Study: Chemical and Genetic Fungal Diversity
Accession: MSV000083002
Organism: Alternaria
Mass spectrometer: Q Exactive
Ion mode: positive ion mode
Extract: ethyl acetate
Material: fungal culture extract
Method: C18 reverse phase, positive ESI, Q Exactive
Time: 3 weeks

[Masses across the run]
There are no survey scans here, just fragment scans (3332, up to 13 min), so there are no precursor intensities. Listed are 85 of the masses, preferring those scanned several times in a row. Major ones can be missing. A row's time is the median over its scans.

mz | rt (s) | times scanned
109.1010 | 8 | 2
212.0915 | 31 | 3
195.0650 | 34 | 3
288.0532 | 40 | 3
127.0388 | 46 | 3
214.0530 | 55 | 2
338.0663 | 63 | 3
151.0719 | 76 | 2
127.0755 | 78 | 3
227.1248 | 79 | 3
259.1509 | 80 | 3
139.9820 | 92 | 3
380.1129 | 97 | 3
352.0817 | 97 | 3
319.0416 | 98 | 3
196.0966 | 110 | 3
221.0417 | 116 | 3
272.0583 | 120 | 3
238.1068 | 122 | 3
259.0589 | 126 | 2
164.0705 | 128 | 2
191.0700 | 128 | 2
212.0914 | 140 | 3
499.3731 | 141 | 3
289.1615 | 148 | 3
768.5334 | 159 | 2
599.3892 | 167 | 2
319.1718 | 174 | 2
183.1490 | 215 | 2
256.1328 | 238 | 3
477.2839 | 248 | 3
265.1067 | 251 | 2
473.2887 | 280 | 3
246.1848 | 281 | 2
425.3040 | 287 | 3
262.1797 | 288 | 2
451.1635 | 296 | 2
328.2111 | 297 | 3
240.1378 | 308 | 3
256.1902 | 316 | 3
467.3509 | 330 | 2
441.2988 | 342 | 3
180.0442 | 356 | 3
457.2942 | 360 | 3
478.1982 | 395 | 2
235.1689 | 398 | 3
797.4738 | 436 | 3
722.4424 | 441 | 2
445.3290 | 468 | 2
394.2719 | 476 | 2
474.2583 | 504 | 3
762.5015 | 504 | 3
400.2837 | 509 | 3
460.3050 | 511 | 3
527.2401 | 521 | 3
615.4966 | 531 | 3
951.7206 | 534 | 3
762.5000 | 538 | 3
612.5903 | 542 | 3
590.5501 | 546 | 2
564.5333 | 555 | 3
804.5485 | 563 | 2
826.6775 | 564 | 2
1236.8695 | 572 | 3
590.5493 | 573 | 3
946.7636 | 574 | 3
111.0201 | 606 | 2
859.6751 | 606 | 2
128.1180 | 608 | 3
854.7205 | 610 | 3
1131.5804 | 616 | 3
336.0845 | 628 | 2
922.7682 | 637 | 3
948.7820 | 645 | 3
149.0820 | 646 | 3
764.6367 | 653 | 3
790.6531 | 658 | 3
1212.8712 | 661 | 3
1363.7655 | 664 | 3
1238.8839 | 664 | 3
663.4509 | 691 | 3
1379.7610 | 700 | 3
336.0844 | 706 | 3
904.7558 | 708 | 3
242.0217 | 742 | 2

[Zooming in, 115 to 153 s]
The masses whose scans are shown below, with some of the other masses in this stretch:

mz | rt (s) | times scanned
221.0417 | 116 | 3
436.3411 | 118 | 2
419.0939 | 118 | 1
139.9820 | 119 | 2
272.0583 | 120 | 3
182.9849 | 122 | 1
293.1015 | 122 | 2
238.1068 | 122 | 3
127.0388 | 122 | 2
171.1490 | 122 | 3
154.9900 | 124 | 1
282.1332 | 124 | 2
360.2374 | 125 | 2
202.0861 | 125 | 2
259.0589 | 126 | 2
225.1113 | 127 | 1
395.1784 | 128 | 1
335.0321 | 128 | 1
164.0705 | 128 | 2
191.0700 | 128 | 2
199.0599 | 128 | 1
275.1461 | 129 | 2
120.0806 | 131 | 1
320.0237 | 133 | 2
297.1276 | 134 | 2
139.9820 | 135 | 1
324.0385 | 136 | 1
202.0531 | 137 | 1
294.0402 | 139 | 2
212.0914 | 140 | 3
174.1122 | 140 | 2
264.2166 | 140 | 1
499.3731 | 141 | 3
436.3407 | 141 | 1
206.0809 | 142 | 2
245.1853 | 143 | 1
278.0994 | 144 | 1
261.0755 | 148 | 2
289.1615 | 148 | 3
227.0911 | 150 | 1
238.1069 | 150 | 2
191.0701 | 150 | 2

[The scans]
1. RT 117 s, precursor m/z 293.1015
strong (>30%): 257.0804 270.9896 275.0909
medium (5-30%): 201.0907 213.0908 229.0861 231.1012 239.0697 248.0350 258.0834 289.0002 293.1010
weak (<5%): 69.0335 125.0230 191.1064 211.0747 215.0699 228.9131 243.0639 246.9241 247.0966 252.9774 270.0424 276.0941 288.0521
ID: [M+H]+ of C15H16O6, probably Altenuene, COc1cc(O)c2c(c1)C1=CC(O)C(O)CC1(C)OC2=O. Estimated probability 0.89.
Structure candidates for C15H16O6 [M+H]+, most likely first:
  Altenuene, COc1cc(O)c2c(c1)C1=CC(O)C(O)CC1(C)OC2=O 89%
  not listed 11%
Peak assignments:
  125.0230 C6H5O3+
  201.0907 C13H13O2+
  211.0747 C14H11O2+
  213.0908 C14H13O2+
  229.0861 C14H13O3+
  231.1012 C14H15O3+
  239.0697 C15H11O3+
  257.0804 C15H13O4+
  275.0909 C15H15O5+
  293.1010 C15H17O6+ precursor

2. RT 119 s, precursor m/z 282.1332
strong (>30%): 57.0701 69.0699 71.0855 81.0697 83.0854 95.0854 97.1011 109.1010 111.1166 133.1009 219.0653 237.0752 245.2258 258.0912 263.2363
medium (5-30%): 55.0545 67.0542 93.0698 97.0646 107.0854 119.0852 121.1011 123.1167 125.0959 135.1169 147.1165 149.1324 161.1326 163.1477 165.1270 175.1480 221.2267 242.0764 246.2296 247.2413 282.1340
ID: C14H20NO5+; most likely C14H16O5 as [M+NH4]+. No structure assigned. Estimated probability 0.81.
Structure candidates for C14H16O5 [M+NH4]+, most likely first:
  ethyl 4,6-dimethoxy-3-methyl-1-benzofuran-2-carboxylate, CCOC(=O)c1oc2cc(OC)cc(OC)c2c1C 12%
  CCOC(=O)c1c(C)oc2cc(OCC)c(O)cc12 8%
  ethyl 5,6-dimethoxy-2-methyl-1-benzofuran-3-carboxylate, CCOC(=O)c1c(C)oc2cc(OC)c(OC)cc12 8%
  not listed 72%
Peak assignments:
  55.0545 C4H7+
  57.0701 C4H9+
  67.0542 C5H7+
  69.0699 C5H9+
  71.0855 C5H11+
  81.0697 C6H9+
  83.0854 C6H11+
  93.0698 C7H9+
  95.0854 C7H11+
  97.0646 C6H9O+
  97.1011 C7H13+
  107.0854 C8H11+
  109.1010 C8H13+
  111.1166 C8H15+
  119.0852 C9H11+
  121.1011 C9H13+
  123.1167 C9H15+
  125.0959 C8H13O+
  133.1009 C10H13+
  135.1169 C10H15+
  147.1165 C11H15+
  149.1324 C11H17+
  161.1326 C12H17+
  163.1477 C12H19+
  165.1270 C11H17O+
  175.1480 C13H19+
  219.0653 C12H11O4+
  237.0752 C12H13O5+
  282.1340 C14H20NO5+ precursor

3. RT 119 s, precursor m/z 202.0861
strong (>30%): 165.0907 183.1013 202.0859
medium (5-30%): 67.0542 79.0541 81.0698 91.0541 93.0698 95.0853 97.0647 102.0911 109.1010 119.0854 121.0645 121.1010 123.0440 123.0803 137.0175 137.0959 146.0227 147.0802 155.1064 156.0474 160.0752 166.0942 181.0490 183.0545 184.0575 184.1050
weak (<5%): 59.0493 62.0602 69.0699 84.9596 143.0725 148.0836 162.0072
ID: Tentative composition C12H12NO2+. This scan alone may not settle the call.

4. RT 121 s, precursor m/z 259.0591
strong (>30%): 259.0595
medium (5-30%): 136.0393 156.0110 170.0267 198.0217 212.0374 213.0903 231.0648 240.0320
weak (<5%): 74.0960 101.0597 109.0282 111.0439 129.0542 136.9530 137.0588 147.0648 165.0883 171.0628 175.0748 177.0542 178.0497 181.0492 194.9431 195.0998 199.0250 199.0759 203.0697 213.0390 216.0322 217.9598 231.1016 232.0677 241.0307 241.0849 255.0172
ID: Composition C14H11O5+; not identified further. This scan alone may not settle the call.

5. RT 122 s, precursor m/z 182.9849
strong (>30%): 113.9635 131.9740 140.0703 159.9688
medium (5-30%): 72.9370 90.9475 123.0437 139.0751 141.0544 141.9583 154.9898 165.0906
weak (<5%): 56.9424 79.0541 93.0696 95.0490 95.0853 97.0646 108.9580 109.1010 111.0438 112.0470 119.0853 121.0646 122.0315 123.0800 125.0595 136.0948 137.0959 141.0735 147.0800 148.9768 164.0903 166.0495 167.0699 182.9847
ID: Likely iron adduct ion: FeC5H7N2O2+. This scan alone may not settle the call. Estimated probability 0.92.

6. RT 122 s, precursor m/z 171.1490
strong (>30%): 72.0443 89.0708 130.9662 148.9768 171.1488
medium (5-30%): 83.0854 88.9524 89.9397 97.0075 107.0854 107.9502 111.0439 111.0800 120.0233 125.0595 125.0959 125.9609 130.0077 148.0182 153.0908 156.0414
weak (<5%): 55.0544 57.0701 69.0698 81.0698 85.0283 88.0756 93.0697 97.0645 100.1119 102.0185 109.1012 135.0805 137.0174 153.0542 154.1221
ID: Tentative composition C9H19N2O+.

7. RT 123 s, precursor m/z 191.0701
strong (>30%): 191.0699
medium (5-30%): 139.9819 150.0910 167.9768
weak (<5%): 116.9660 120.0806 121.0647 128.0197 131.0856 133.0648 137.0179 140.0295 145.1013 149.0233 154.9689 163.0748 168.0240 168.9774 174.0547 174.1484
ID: No confident match or formula.

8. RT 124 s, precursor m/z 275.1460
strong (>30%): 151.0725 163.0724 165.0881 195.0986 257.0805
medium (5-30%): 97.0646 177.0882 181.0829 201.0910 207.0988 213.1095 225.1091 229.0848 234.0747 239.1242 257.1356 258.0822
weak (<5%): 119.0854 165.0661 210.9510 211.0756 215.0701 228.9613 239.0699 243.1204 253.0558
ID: Tentative composition C9H19N6O4+. Estimated probability 0.61.
Structure candidates for C9H18N6O4 [M+H]+, most likely first:
  COCN(CO)c1nc(N)nc(N(CO)COC)n1 (in silico) 9%
  COCN(COC)c1nc(N)nc(N(CO)CO)n1 7%
  COCNc1nc(NCOC)nc(N(CO)CO)n1 4%
  not listed 80%
Peak assignments:
  163.0724 C6H7N6+
  165.0881 C6H9N6+
  177.0882 C7H9N6+
  181.0829 C6H9N6O+
  195.0986 C7H11N6O+
  207.0988 C8H11N6O+
  213.1095 C7H13N6O2+
  225.1091 C8H13N6O2+
  239.1242 C9H15N6O2+
  257.1356 C9H17N6O3+

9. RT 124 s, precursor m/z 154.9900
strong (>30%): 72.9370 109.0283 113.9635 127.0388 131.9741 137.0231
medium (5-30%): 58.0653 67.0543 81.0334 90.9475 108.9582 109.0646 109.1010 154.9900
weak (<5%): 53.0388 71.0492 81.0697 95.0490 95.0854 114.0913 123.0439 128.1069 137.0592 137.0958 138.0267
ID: Likely iron adduct ion: FeC4H7N2O+. Estimated probability 0.93.

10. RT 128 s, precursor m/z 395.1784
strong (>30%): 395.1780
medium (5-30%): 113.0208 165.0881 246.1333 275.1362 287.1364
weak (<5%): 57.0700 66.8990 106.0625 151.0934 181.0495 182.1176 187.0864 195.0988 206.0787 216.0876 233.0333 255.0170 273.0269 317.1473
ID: Composition C17H28N2NaO7+; not identified further. Another ion of the same compound would help confirm this. Estimated probability 0.95.
Peak assignments:
  57.0700 C4H9+
  106.0625 C5H9NNa+
  113.0208 C3H6NaO3+
  165.0881 C8H14NaO2+
  181.0495 C9H9O4+
  182.1176 C10H16NO2+
  187.0864 C11H11N2O+
  195.0988 C9H16NaO3+
  206.0787 C9H13NNaO3+
  246.1333 C11H20NO5+
  275.1362 C13H20N2NaO3+
  287.1364 C14H20N2NaO3+
  317.1473 C15H22N2NaO4+
  395.1780 C17H28N2NaO7+ precursor

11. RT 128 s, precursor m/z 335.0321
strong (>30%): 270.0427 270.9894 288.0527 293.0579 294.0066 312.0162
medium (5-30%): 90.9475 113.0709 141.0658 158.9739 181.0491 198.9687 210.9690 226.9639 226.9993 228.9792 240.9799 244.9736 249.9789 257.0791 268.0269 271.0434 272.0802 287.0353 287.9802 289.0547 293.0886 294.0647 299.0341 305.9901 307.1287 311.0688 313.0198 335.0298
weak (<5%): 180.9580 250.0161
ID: Low-mass fragments fit 113.0709 C5H9N2O+.

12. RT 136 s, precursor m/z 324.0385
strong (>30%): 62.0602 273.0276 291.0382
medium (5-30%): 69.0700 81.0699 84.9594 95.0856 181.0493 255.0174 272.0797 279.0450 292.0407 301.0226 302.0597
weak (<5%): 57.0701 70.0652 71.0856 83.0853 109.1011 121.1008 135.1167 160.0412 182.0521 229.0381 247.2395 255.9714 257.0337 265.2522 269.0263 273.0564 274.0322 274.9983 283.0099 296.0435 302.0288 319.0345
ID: Low-mass fragments fit 95.0856 C7H11+, 81.0699 C6H9+, 69.0700 C5H9+, 62.0602 C2H8NO+.

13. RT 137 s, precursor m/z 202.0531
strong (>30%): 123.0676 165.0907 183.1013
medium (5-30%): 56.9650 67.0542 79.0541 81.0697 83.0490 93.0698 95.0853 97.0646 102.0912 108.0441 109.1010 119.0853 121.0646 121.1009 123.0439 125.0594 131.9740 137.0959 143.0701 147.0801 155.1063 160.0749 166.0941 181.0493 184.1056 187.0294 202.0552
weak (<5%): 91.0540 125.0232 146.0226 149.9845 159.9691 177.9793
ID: Low-mass fragments fit 143.0701 C7H11O3+, 125.0594 C7H9O2+, 123.0439 C7H7O2+, 121.0646 C8H9O+, 108.0441 C6H6NO+, 97.0646 C6H9O+, 95.0853 C7H11+, 93.0698 C7H9+, 83.0490 C5H7O+, 81.0697 C6H9+, 79.0541 C6H7+, 67.0542 C5H7+.

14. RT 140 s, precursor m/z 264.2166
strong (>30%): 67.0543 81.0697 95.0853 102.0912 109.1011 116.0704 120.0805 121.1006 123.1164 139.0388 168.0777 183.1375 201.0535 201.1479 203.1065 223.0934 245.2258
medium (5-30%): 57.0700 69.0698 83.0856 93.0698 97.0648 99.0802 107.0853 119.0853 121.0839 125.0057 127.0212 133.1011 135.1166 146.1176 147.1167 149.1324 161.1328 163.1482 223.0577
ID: Tentative formulas, best first: C13H30NO4+ 0.37. Low-mass fragments fit 146.1176 C7H16NO2+, 102.0912 C5H12NO+, 57.0700 C4H9+.

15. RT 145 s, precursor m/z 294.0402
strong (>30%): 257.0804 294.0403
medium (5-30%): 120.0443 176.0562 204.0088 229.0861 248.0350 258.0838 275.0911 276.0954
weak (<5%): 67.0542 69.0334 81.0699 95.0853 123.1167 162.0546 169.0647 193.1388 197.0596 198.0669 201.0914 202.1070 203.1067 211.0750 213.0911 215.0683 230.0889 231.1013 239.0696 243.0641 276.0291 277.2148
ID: Composition C11H13NNaO5S+; not identified further. Another ion of the same compound would help confirm this. Much of the strong signal is not assigned to this ion.

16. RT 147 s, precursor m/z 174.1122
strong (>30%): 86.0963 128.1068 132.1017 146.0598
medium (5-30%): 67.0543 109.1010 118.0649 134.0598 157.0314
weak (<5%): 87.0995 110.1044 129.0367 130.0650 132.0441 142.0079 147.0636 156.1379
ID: [M+H]+ of C8H15NO3; a weak lead is N-acetyl-l-leucine, CC(=O)NC(CC(C)C)C(=O)O or something close to it. Estimated probability 0.61.
Peak assignments:
  67.0543 C5H7+
  86.0963 C5H12N+
  128.1068 C7H14NO+
  132.1017 C6H14NO2+

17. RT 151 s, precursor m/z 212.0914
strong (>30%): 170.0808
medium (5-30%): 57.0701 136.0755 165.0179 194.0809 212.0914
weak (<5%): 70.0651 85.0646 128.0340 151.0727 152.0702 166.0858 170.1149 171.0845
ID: C10H14NO4+; most likely C10H13NO4 as [M+H]+. No structure assigned. Estimated probability 0.81.
Peak assignments:
  57.0701 C4H9+
  70.0651 C4H8N+
  85.0646 C5H9O+
  136.0755 C8H10NO+
  152.0702 C8H10NO2+
  170.0808 C8H12NO3+
  194.0809 C10H12NO3+
  212.0914 C10H14NO4+ precursor

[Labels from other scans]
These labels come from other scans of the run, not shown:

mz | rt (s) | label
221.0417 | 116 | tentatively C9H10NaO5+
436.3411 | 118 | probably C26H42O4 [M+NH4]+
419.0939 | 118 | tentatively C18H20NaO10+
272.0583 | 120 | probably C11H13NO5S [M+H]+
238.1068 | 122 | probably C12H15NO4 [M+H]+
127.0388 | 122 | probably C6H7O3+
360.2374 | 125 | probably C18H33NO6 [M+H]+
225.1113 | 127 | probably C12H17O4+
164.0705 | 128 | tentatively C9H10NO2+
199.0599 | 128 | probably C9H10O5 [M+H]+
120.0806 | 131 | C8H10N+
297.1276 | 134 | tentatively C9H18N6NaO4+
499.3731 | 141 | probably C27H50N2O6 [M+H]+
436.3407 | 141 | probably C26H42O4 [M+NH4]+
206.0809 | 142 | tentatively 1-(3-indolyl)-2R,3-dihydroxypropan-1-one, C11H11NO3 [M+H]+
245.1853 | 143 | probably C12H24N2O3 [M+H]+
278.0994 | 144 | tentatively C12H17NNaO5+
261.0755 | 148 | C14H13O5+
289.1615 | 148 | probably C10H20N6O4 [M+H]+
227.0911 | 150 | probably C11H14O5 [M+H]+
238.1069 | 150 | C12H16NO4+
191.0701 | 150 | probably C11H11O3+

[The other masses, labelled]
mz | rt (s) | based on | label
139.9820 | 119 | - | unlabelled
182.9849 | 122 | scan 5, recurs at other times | probably an iron adduct ion (perhaps background, or a peak's tail)
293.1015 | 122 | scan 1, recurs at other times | likely Altenuene, C15H16O6 [M+H]+ (perhaps background, or a peak's tail)
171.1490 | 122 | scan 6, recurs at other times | tentatively C9H19N2O+ (perhaps background, or a peak's tail)
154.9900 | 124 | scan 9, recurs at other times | probably an iron adduct ion (perhaps background, or a peak's tail)
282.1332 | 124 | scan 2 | probably C14H16O5 [M+NH4]+
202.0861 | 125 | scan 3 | tentatively C12H12NO2+
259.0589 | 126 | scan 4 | probably C14H11O5+
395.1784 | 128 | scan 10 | probably C17H28N2NaO7+
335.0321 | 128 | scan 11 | unlabelled
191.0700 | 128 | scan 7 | unlabelled
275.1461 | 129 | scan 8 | tentatively C9H19N6O4+
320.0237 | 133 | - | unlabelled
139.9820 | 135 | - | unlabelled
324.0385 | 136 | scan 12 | unlabelled
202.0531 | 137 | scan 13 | unlabelled
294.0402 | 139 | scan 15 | probably C11H13NNaO5S+ (the spectrum may be mixed)
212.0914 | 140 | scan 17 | probably C10H13NO4 [M+H]+
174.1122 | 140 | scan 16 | tentatively N-acetyl-l-leucine or an isomer, C8H15NO3 [M+H]+
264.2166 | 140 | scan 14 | unlabelled